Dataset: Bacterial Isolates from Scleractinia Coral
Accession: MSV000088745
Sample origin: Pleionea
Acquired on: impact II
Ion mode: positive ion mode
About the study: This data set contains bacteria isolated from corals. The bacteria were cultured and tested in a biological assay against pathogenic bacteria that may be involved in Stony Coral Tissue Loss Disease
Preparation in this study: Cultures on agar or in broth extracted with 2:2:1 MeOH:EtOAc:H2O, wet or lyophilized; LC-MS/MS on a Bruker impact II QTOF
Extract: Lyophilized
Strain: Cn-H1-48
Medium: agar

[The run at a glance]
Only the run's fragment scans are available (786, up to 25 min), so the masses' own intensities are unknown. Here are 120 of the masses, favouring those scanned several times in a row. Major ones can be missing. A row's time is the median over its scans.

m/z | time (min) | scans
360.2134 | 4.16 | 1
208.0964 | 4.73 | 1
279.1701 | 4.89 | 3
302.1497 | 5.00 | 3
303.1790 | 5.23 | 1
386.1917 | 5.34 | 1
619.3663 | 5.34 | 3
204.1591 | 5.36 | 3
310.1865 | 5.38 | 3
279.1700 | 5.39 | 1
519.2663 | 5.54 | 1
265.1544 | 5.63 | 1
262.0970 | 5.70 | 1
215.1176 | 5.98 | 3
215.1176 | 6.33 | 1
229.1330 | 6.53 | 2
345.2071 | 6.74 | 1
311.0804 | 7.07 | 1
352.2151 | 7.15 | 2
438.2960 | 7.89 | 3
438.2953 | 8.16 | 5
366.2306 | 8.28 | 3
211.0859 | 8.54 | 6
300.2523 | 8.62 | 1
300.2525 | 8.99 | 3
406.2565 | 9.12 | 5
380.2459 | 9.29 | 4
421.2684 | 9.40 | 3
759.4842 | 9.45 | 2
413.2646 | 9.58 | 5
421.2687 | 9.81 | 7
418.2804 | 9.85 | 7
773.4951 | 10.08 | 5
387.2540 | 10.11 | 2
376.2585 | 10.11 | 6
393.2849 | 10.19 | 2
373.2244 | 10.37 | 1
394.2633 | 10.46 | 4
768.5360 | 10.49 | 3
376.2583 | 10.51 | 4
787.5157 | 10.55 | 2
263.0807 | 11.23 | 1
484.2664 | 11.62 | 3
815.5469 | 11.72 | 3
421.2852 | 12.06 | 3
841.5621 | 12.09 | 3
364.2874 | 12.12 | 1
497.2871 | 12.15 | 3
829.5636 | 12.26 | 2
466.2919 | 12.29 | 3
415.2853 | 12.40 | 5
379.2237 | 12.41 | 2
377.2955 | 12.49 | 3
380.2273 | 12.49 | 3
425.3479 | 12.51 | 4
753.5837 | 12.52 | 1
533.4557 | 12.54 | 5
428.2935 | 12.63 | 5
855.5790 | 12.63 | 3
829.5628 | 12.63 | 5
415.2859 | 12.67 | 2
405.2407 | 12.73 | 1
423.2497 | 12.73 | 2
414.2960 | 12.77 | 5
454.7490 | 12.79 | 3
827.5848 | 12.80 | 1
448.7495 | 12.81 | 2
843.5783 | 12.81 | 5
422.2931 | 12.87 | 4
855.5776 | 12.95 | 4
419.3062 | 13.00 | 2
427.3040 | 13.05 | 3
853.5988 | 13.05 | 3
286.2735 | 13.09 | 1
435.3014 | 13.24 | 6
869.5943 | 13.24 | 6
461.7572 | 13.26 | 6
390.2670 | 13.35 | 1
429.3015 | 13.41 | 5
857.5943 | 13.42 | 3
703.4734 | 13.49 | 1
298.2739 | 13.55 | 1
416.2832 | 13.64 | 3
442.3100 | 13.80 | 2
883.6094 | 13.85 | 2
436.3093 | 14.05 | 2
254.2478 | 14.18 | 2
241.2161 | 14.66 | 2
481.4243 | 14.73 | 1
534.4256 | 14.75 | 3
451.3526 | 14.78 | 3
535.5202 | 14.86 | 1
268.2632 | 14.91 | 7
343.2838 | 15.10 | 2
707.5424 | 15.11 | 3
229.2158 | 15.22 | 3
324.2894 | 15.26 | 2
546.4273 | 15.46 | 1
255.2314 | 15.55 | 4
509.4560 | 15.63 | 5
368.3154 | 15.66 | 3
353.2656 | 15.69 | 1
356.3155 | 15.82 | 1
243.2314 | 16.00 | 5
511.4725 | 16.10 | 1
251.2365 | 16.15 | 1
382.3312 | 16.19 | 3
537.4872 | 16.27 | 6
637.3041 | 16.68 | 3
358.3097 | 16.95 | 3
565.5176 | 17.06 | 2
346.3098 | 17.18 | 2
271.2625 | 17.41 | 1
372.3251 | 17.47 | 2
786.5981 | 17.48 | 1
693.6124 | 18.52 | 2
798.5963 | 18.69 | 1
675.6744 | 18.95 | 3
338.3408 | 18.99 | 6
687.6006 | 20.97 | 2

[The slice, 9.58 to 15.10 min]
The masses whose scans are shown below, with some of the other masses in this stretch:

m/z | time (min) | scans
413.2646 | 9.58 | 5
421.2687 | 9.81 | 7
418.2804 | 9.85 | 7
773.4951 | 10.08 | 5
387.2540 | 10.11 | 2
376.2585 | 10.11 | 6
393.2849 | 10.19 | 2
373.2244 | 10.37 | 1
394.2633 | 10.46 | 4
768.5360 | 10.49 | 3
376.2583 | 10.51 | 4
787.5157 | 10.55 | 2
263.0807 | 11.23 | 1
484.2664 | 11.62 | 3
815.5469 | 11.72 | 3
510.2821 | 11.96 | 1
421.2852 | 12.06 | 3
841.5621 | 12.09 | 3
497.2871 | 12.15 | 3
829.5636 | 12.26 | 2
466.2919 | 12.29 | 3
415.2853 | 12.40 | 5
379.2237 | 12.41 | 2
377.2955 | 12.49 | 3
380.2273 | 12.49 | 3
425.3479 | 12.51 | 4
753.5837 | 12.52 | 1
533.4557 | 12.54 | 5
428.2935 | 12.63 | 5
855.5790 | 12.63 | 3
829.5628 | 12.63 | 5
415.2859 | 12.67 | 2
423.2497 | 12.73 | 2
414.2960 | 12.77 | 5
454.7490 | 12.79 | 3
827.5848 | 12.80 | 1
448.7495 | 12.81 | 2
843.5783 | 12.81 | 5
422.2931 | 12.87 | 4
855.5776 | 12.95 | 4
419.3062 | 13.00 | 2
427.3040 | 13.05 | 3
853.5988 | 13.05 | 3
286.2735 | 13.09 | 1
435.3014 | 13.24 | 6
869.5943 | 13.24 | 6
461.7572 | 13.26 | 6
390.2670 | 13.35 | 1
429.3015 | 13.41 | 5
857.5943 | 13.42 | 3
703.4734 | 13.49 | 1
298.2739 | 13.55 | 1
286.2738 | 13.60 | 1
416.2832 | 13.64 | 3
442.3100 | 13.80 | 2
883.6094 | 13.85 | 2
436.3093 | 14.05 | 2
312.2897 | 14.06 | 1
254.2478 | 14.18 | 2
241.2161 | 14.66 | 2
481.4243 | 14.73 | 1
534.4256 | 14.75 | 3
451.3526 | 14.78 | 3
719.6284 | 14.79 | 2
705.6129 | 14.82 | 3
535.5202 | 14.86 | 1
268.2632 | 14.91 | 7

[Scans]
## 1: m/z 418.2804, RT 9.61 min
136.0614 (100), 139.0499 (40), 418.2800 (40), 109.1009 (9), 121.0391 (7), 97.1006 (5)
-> Low-mass fragments fit 139.0499 C6H7N2O2+, 109.1009 C8H13+. Ranked ion formulas (unconfirmed): C22H36N5O3+, score 0.08. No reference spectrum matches.

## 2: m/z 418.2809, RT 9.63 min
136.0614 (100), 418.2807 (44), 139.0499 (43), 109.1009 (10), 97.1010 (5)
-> Low-mass fragments fit 139.0499 C6H7N2O2+, 109.1009 C8H13+. Ranked ion formulas (unconfirmed): C22H36N5O3+, score 0.12. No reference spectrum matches.

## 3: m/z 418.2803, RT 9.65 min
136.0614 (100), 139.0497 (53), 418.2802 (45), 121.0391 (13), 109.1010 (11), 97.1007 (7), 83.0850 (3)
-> Low-mass fragments fit 139.0497 C6H7N2O2+, 109.1010 C8H13+, 97.1007 C7H13+. Formula: undetermined. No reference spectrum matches.

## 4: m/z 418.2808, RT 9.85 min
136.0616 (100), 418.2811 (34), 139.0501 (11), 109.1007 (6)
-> Low-mass fragments fit 139.0501 C6H7N2O2+, 109.1007 C8H13+. Ranked ion formulas (unconfirmed): C22H36N5O3+, score 0.16. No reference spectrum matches.

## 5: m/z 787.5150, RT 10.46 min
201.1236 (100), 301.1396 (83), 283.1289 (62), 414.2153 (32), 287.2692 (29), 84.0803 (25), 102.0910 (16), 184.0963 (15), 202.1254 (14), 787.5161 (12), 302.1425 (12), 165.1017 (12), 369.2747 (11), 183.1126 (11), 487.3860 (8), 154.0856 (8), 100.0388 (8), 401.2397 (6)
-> Best ion formula, uncertain: C38H71N6O11+.
Fragment ions: 84.0803: C5H10N+ | 100.0388: C4H6NO2+ | 102.0910: C5H12NO+ | 154.0856: C8H12NO2+ | 165.1017: C9H13N2O+ | 183.1126: C9H15N2O2+ | 184.0963: C9H14NO3+ | 201.1236: C9H17N2O3+ | 287.2692: C16H35N2O2+ | 787.5161: C38H71N6O11+ precursor

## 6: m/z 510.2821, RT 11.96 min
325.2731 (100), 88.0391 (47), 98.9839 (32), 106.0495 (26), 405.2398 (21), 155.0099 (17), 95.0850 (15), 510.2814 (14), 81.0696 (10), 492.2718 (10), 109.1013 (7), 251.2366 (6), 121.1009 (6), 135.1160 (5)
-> A weak lead: LPS 17:1, C23H44NO9P, [M+H]+.
Fragment ions: 81.0696: C6H9+ | 88.0391: C3H6NO2+ | 95.0850: C7H11+ | 98.9839: H4O4P+ | 106.0495: C3H8NO3+ | 109.1013: C8H13+ | 121.1009: C9H13+ | 135.1160: C10H15+ | 155.0099: C3H8O5P+ | 251.2366: C17H31O+ | 325.2731: C20H37O3+ loss of C3H8NO6P | 405.2398: C20H38O6P+ loss of C3H7NO3 | 492.2718: C23H43NO8P+ loss of H2O | 510.2814: C23H45NO9P+ precursor

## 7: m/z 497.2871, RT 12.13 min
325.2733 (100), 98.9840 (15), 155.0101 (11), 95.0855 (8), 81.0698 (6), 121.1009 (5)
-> C23H46O9P+; most likely C23H45O9P as [M+H]+. No structure assigned. Class: Glycerophospholipids.
Fragment ions: 81.0698: C6H9+ | 95.0855: C7H11+ | 98.9840: H4O4P+ | 121.1009: C9H13+ | 155.0101: C3H8O5P+ | 325.2733: C20H37O3+ loss of C3H9O6P

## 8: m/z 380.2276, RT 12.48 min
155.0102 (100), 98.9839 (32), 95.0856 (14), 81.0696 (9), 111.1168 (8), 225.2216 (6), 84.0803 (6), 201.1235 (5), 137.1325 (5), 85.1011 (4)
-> Low-mass fragments fit 111.1168 C8H15+, 95.0856 C7H11+, 84.0803 C5H10N+, 81.0696 C6H9+. Formula: undetermined. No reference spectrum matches.

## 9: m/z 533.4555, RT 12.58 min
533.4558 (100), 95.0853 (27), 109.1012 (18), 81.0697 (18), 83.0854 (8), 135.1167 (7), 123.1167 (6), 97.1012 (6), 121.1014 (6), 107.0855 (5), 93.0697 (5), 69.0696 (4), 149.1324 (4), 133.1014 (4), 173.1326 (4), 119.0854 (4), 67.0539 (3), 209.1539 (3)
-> Best ion formula, uncertain: C34H61O4+.
Fragment ions: 67.0539: C5H7+ | 69.0696: C5H9+ | 81.0697: C6H9+ | 83.0854: C6H11+ | 93.0697: C7H9+ | 95.0853: C7H11+ | 97.1012: C7H13+ | 107.0855: C8H11+ | 109.1012: C8H13+ | 119.0854: C9H11+ | 121.1014: C9H13+ | 123.1167: C9H15+ | 133.1014: C10H13+ | 135.1167: C10H15+ | 149.1324: C11H17+ | 173.1326: C13H17+ | 209.1539: C13H21O2+ | 533.4558: C34H61O4+ precursor

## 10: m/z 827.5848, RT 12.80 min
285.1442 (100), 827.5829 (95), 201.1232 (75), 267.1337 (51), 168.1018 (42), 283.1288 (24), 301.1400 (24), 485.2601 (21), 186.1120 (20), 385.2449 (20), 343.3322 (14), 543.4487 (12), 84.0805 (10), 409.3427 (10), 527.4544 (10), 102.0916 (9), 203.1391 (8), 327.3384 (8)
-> Low-mass fragments fit 102.0916 C5H12NO+, 84.0805 C5H10N+. Formula: undetermined. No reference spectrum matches.

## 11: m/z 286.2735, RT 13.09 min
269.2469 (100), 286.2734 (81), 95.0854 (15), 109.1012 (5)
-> The ion is C17H36NO2+.
Fragment ions: 95.0854: C7H11+ | 109.1012: C8H13+ | 269.2469: C17H33O2+ loss of NH3 | 286.2734: C17H36NO2+ precursor

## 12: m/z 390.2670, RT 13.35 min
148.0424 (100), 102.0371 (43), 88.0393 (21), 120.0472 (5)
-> Best ion formula, uncertain: C20H40NO4S+.
Fragment ions: 88.0393: C3H6NO2+ | 102.0371: C4H8NS+ | 120.0472: C4H10NOS+ | 148.0424: C5H10NO2S+

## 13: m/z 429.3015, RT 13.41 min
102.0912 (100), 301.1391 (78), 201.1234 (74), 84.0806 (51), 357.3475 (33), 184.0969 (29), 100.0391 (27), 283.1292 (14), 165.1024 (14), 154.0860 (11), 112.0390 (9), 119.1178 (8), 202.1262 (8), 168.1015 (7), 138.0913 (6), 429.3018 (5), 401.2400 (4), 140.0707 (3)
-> Low-mass fragments fit 119.1178 C5H15N2O+, 112.0390 C5H6NO2+, 100.0391 C4H6NO2+, 84.0806 C5H10N+. Formula: undetermined. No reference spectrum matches.

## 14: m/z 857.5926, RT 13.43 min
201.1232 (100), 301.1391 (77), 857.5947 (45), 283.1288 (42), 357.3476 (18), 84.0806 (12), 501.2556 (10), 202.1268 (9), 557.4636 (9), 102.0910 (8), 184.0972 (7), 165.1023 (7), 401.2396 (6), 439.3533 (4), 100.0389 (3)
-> C43H81N6O11+; most likely C43H80N6O11 as [M+H]+. No structure assigned.
Fragment ions: 84.0806: C5H10N+ | 102.0910: C5H12NO+ | 165.1023: C9H13N2O+ | 184.0972: C9H14NO3+ | 201.1232: C9H17N2O3+ | 357.3476: C21H45N2O2+ | 501.2556: C22H37N4O9+ | 557.4636: C30H61N4O5+ | 857.5947: C43H81N6O11+ precursor
Ranked candidates for C43H80N6O11 [M+H]+: CCCCCCCCCCCCCCCC(=O)NCCCCCN(O)C(=O)CCC(=O)NCCCCCN(O)C(=O)CCC(=O)NCCCCCN(O)C(=O)CCC(=O)O (in silico) (0.17) | other (0.83)

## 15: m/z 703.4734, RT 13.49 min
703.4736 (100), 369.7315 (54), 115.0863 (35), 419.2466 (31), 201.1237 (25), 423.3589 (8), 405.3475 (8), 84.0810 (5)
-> Low-mass fragments fit 115.0863 C5H11N2O+, 84.0810 C5H10N+. Formula: undetermined. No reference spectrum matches.

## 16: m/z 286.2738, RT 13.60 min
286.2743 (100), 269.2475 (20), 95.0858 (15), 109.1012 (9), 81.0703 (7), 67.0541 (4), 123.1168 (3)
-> The ion is C17H36NO2+. Class: Organonitrogen compounds.
Fragment ions: 67.0541: C5H7+ | 81.0703: C6H9+ | 95.0858: C7H11+ | 109.1012: C8H13+ | 123.1168: C9H15+ | 269.2475: C17H33O2+ loss of NH3 | 286.2743: C17H36NO2+ precursor

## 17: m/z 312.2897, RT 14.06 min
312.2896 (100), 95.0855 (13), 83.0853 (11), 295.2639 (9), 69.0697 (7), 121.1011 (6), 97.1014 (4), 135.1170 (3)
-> The ion is C19H38NO2+.
Fragment ions: 69.0697: C5H9+ | 83.0853: C6H11+ | 95.0855: C7H11+ | 97.1014: C7H13+ | 121.1011: C9H13+ | 135.1170: C10H15+ | 295.2639: C19H35O2+ loss of NH3 | 312.2896: C19H38NO2+ precursor

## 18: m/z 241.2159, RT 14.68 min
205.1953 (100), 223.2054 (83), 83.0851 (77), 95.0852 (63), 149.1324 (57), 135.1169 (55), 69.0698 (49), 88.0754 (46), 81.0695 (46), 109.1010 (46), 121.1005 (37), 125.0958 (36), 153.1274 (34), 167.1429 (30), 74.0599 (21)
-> The ion is C15H29O2+. A better scan would help confirm this.
Fragment ions: 69.0698: C5H9+ loss of C10H20O2 | 81.0695: C6H9+ loss of C9H20O2 | 83.0851: C6H11+ loss of C9H18O2 | 95.0852: C7H11+ loss of C8H18O2 | 109.1010: C8H13+ loss of C7H16O2 | 121.1005: C9H13+ | 125.0958: C8H13O+ loss of C7H16O | 153.1274: C10H17O+ loss of C5H12O | 167.1429: C11H19O+ loss of C4H10O | 205.1953: C15H25+ loss of 2 H2O | 223.2054: C15H27O+ loss of H2O

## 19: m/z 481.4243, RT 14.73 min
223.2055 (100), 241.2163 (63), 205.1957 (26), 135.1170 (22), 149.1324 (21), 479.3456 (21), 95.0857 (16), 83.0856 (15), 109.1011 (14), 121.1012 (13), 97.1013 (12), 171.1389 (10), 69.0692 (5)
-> The ion is C30H57O4+.
Fragment ions: 69.0692: C5H9+ | 83.0856: C6H11+ | 95.0857: C7H11+ | 97.1013: C7H13+ | 109.1011: C8H13+ | 121.1012: C9H13+ | 135.1170: C10H15+ | 149.1324: C11H17+ | 171.1389: C10H19O2+ | 205.1957: C15H25+ | 223.2055: C15H27O+ | 241.2163: C15H29O2+

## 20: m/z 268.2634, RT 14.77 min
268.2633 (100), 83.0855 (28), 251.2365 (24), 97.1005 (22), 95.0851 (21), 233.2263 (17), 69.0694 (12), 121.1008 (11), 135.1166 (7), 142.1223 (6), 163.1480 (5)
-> The ion is C17H34NO+.
Fragment ions: 69.0694: C5H9+ loss of C12H25NO | 83.0855: C6H11+ loss of C11H23NO | 95.0851: C7H11+ loss of C10H23NO | 97.1005: C7H13+ loss of C10H21NO | 121.1008: C9H13+ | 135.1166: C10H15+ | 142.1223: C8H16NO+ loss of C9H18 | 233.2263: C17H29+ loss of H2O + NH3 | 251.2365: C17H31O+ loss of NH3 | 268.2633: C17H34NO+ precursor

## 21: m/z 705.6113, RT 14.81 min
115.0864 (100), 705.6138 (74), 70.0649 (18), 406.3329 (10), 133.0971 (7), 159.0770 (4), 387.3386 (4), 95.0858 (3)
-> C43H81N2O5+; most likely C43H80N2O5 as [M+H]+. No structure assigned.
Fragment ions: 70.0649: C4H8N+ | 115.0864: C5H11N2O+ | 133.0971: C5H13N2O2+ | 159.0770: C6H11N2O3+ | 406.3329: C25H44NO3+ | 705.6138: C43H81N2O5+ precursor
Ranked candidates for C43H80N2O5 [M+H]+: CCCCCCCCC=CCCCCCCCC(=O)OC(C=CCCCCCCCC)CCCCCCCCC(=O)NC(CCCN)C(=O)O (0.17) | CCCCCCCCC=CCCCCCCCC(=O)OC(CCCCCCCC=CCCCCCCCC)CC(=O)NC(CCCN)C(=O)O (in silico) (0.08) | CCCCCCC=CCC=CCCCCCCCCCC(=O)OC(CCCCCCCC)CCCCCCCC(=O)NC(CCCN)C(=O)O (0.04) | other (0.71)

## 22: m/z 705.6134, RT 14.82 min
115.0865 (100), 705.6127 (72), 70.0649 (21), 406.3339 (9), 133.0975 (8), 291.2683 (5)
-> C43H81N2O5+; most likely C43H80N2O5 as [M+H]+. No structure assigned.
Fragment ions: 70.0649: C4H8N+ | 115.0865: C5H11N2O+ | 133.0975: C5H13N2O2+ | 291.2683: C20H35O+ | 406.3339: C25H44NO3+ | 705.6127: C43H81N2O5+ precursor
Ranked candidates for C43H80N2O5 [M+H]+: CCCCCCCCC=CCCCCCCCC(=O)OC(C=CCCCCCCCC)CCCCCCCCC(=O)NC(CCCN)C(=O)O (0.17) | CCCCCCCCC=CCCCCCCCC(=O)OC(CCCCCCCC=CCCCCCCCC)CC(=O)NC(CCCN)C(=O)O (in silico) (0.08) | CCCCCCC=CCC=CCCCCCCCCCC(=O)OC(CCCCCCCC)CCCCCCCC(=O)NC(CCCN)C(=O)O (0.04) | other (0.71)

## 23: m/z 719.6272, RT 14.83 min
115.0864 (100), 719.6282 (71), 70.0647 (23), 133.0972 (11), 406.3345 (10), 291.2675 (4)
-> C44H83N2O5+; most likely C44H82N2O5 as [M+H]+. No structure assigned. Class: Carboxylic acids and derivatives.
Fragment ions: 70.0647: C4H8N+ | 115.0864: C5H11N2O+ | 133.0972: C5H13N2O2+ | 291.2675: C20H35O+ | 719.6282: C44H83N2O5+ precursor
Ranked candidates for C44H82N2O5 [M+H]+: CCCCCCCCC=CC(CCCCCCCCC(=O)NC(CCCN)C(=O)O)OC(=O)CCCCCCCC=CCCCCCCCCC (0.22) | CCCCCCCCC=CCCCCCCCC(CC(=O)NC(CCCN)C(=O)O)OC(=O)CCCCCCCC=CCCCCCCCCC (in silico) (0.03) | other (0.75)

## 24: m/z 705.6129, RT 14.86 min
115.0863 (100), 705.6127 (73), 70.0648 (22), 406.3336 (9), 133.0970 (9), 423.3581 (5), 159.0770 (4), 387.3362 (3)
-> C43H81N2O5+; most likely C43H80N2O5 as [M+H]+. No structure assigned.
Fragment ions: 70.0648: C4H8N+ | 115.0863: C5H11N2O+ | 133.0970: C5H13N2O2+ | 406.3336: C25H44NO3+ | 423.3581: C25H47N2O3+ | 705.6127: C43H81N2O5+ precursor
Ranked candidates for C43H80N2O5 [M+H]+: CCCCCCCCC=CCCCCCCCC(=O)OC(C=CCCCCCCCC)CCCCCCCCC(=O)NC(CCCN)C(=O)O (0.17) | CCCCCCCCC=CCCCCCCCC(=O)OC(CCCCCCCC=CCCCCCCCC)CC(=O)NC(CCCN)C(=O)O (in silico) (0.08) | CCCCCCC=CCC=CCCCCCCCCCC(=O)OC(CCCCCCCC)CCCCCCCC(=O)NC(CCCN)C(=O)O (0.04) | other (0.71)

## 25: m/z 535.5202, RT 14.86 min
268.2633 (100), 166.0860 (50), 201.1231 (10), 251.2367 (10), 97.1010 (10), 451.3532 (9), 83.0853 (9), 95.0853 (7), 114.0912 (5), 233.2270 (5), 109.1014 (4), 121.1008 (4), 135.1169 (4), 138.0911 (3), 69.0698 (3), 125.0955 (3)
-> The ion is C34H67N2O2+.
Fragment ions: 83.0853: C6H11+ | 95.0853: C7H11+ | 97.1010: C7H13+ | 109.1014: C8H13+ | 114.0912: C6H12NO+ | 121.1008: C9H13+ | 166.0860: C9H12NO2+ | 233.2270: C17H29+ | 251.2367: C17H31O+ | 268.2633: C17H34NO+

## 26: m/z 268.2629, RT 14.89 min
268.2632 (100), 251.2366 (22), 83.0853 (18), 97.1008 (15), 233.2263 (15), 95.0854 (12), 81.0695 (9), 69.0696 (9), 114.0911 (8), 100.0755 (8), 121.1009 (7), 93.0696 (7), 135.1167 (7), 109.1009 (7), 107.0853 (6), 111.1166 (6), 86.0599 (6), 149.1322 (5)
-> The ion is C17H34NO+. Class: Fatty Acyls.
Fragment ions: 69.0696: C5H9+ loss of C12H25NO | 81.0695: C6H9+ loss of C11H25NO | 83.0853: C6H11+ loss of C11H23NO | 86.0599: C4H8NO+ loss of C13H26 | 93.0696: C7H9+ | 95.0854: C7H11+ loss of C10H23NO | 97.1008: C7H13+ loss of C10H21NO | 100.0755: C5H10NO+ loss of C12H24 | 107.0853: C8H11+ | 109.1009: C8H13+ loss of C9H21NO | 111.1166: C8H15+ loss of C9H19NO | 114.0911: C6H12NO+ loss of C11H22 | 121.1009: C9H13+ | 135.1167: C10H15+ | 233.2263: C17H29+ loss of H2O + NH3 | 251.2366: C17H31O+ loss of NH3 | 268.2632: C17H34NO+ precursor

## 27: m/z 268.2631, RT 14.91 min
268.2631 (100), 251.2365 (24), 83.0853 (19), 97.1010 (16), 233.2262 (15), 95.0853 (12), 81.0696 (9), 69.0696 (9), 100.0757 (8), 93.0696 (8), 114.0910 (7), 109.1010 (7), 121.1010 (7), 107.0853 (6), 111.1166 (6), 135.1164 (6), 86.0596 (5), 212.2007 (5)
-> The ion is C17H34NO+. Class: Fatty Acyls.
Fragment ions: 69.0696: C5H9+ loss of C12H25NO | 81.0696: C6H9+ loss of C11H25NO | 83.0853: C6H11+ loss of C11H23NO | 86.0596: C4H8NO+ loss of C13H26 | 93.0696: C7H9+ | 95.0853: C7H11+ loss of C10H23NO | 97.1010: C7H13+ loss of C10H21NO | 100.0757: C5H10NO+ loss of C12H24 | 107.0853: C8H11+ | 109.1010: C8H13+ loss of C9H21NO | 111.1166: C8H15+ loss of C9H19NO | 114.0910: C6H12NO+ loss of C11H22 | 121.1010: C9H13+ | 135.1164: C10H15+ | 212.2007: C13H26NO+ loss of C4H8 | 233.2262: C17H29+ loss of H2O + NH3 | 251.2365: C17H31O+ loss of NH3 | 268.2631: C17H34NO+ precursor

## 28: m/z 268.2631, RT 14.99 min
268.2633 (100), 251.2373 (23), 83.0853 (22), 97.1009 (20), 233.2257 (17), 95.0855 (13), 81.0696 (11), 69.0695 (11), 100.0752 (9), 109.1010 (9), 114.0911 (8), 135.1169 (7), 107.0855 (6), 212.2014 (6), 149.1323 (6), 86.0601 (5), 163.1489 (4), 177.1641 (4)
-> C17H34NO+; most likely C17H33NO as [M+H]+. No structure assigned. Class: Fatty Acyls.
Fragment ions: 69.0695: C5H9+ loss of C12H25NO | 81.0696: C6H9+ loss of C11H25NO | 83.0853: C6H11+ loss of C11H23NO | 86.0601: C4H8NO+ loss of C13H26 | 95.0855: C7H11+ loss of C10H23NO | 97.1009: C7H13+ loss of C10H21NO | 100.0752: C5H10NO+ loss of C12H24 | 107.0855: C8H11+ | 109.1010: C8H13+ loss of C9H21NO | 114.0911: C6H12NO+ loss of C11H22 | 135.1169: C10H15+ | 212.2014: C13H26NO+ loss of C4H8 | 233.2257: C17H29+ loss of H2O + NH3 | 251.2373: C17H31O+ loss of NH3 | 268.2633: C17H34NO+ precursor

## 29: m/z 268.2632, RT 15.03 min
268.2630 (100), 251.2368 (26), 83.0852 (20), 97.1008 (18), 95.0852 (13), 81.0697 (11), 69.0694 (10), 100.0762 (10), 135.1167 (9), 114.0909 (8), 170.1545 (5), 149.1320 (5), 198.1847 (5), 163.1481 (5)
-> The ion is C17H34NO+.
Fragment ions: 69.0694: C5H9+ loss of C12H25NO | 81.0697: C6H9+ loss of C11H25NO | 83.0852: C6H11+ loss of C11H23NO | 95.0852: C7H11+ loss of C10H23NO | 97.1008: C7H13+ loss of C10H21NO | 100.0762: C5H10NO+ loss of C12H24 | 114.0909: C6H12NO+ loss of C11H22 | 135.1167: C10H15+ | 170.1545: C10H20NO+ loss of C7H14 | 198.1847: C12H24NO+ loss of C5H10 | 251.2368: C17H31O+ loss of NH3 | 268.2630: C17H34NO+ precursor

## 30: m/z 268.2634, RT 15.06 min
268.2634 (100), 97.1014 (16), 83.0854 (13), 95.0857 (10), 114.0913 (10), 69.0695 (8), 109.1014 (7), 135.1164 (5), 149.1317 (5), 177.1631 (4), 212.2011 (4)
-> The ion is C17H34NO+.
Fragment ions: 69.0695: C5H9+ loss of C12H25NO | 83.0854: C6H11+ loss of C11H23NO | 95.0857: C7H11+ loss of C10H23NO | 97.1014: C7H13+ loss of C10H21NO | 109.1014: C8H13+ loss of C9H21NO | 114.0913: C6H12NO+ loss of C11H22 | 135.1164: C10H15+ | 212.2011: C13H26NO+ loss of C4H8 | 268.2634: C17H34NO+ precursor

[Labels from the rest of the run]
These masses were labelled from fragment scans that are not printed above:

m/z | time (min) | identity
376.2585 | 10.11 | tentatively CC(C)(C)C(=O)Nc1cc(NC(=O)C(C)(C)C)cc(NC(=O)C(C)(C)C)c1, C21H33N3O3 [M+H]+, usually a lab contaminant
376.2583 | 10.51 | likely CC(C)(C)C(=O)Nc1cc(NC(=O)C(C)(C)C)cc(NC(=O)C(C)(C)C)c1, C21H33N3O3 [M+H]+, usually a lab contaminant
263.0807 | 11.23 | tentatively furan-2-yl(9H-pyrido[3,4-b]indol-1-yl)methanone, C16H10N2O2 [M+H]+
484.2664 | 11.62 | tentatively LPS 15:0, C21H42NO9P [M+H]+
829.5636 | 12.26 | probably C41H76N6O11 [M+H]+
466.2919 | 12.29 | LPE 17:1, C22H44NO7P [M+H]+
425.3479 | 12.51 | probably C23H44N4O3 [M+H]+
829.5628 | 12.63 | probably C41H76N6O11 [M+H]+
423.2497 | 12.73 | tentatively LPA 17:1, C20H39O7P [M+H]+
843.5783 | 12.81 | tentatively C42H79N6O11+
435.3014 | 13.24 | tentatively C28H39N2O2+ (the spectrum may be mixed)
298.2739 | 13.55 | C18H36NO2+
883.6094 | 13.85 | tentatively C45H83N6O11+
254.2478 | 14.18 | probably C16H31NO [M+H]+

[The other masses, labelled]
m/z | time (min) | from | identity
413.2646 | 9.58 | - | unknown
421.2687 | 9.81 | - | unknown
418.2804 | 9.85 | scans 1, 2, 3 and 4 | unknown
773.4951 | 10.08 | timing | probably [2M+Na]+ of the molecule that gives 376.2585 (C21H33N3O3), usually a lab contaminant
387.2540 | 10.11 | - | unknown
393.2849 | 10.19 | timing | probably [M+NH4]+ of the molecule that gives 376.2585 (C21H33N3O3), usually a lab contaminant
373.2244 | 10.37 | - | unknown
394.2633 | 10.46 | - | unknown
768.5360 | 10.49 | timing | probably [2M+NH4]+ of the molecule that gives 376.2583 (C21H33N3O3), usually a lab contaminant
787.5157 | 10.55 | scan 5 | tentatively C38H71N6O11+
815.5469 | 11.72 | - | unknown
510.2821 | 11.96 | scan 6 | tentatively LPS 17:1, C23H44NO9P [M+H]+
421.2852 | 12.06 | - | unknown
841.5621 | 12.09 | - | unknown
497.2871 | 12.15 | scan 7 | probably C23H45O9P [M+H]+
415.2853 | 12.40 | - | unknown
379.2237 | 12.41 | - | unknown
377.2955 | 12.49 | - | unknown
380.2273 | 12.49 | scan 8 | unknown
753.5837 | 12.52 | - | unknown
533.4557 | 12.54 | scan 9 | tentatively C34H61O4+
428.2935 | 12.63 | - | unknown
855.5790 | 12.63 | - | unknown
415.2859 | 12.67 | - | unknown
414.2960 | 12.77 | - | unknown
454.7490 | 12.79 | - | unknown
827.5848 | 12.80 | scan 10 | unknown
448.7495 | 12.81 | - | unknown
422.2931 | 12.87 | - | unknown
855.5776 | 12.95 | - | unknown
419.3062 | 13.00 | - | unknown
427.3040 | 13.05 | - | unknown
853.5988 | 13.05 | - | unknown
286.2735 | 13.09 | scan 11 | C17H36NO2+
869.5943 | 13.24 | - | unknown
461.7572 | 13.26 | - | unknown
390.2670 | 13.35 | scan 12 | tentatively C20H40NO4S+
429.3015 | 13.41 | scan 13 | unknown
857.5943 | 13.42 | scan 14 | probably C43H80N6O11 [M+H]+
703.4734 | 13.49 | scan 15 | unknown
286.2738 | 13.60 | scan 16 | C17H36NO2+
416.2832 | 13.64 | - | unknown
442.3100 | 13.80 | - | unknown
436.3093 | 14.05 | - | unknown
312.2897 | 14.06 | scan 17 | C19H38NO2+
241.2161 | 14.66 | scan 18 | probably C15H29O2+
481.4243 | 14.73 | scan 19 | C30H57O4+
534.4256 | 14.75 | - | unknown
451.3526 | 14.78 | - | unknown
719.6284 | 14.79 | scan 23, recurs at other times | probably C44H82N2O5 [M+H]+ (perhaps background, or a peak's tail)
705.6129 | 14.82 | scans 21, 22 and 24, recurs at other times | probably C43H80N2O5 [M+H]+ (perhaps background, or a peak's tail)
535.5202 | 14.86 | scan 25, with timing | probably [2M+H]+ of the molecule that gives 268.2632 (C17H33NO)
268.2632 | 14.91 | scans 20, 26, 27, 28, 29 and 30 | probably C17H33NO [M+H]+

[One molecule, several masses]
- At 10.11 min, 3 masses probably come from one molecule, tentatively CC(C)(C)C(=O)Nc1cc(NC(=O)C(C)(C)C)cc(NC(=O)C(C)(C)C)c1 (C21H33N3O3), usually a lab contaminant: 376.2585 [M+H]+, 393.2849 [M+NH4]+ and 773.4951 [2M+Na]+.
- At 10.51 min, 2 masses probably come from one molecule, likely CC(C)(C)C(=O)Nc1cc(NC(=O)C(C)(C)C)cc(NC(=O)C(C)(C)C)c1 (C21H33N3O3), usually a lab contaminant: 376.2583 [M+H]+ and 768.5360 [2M+NH4]+.
- At 14.91 min, 2 masses probably come from one molecule, C17H33NO: 268.2632 [M+H]+ and 535.5202 [2M+H]+.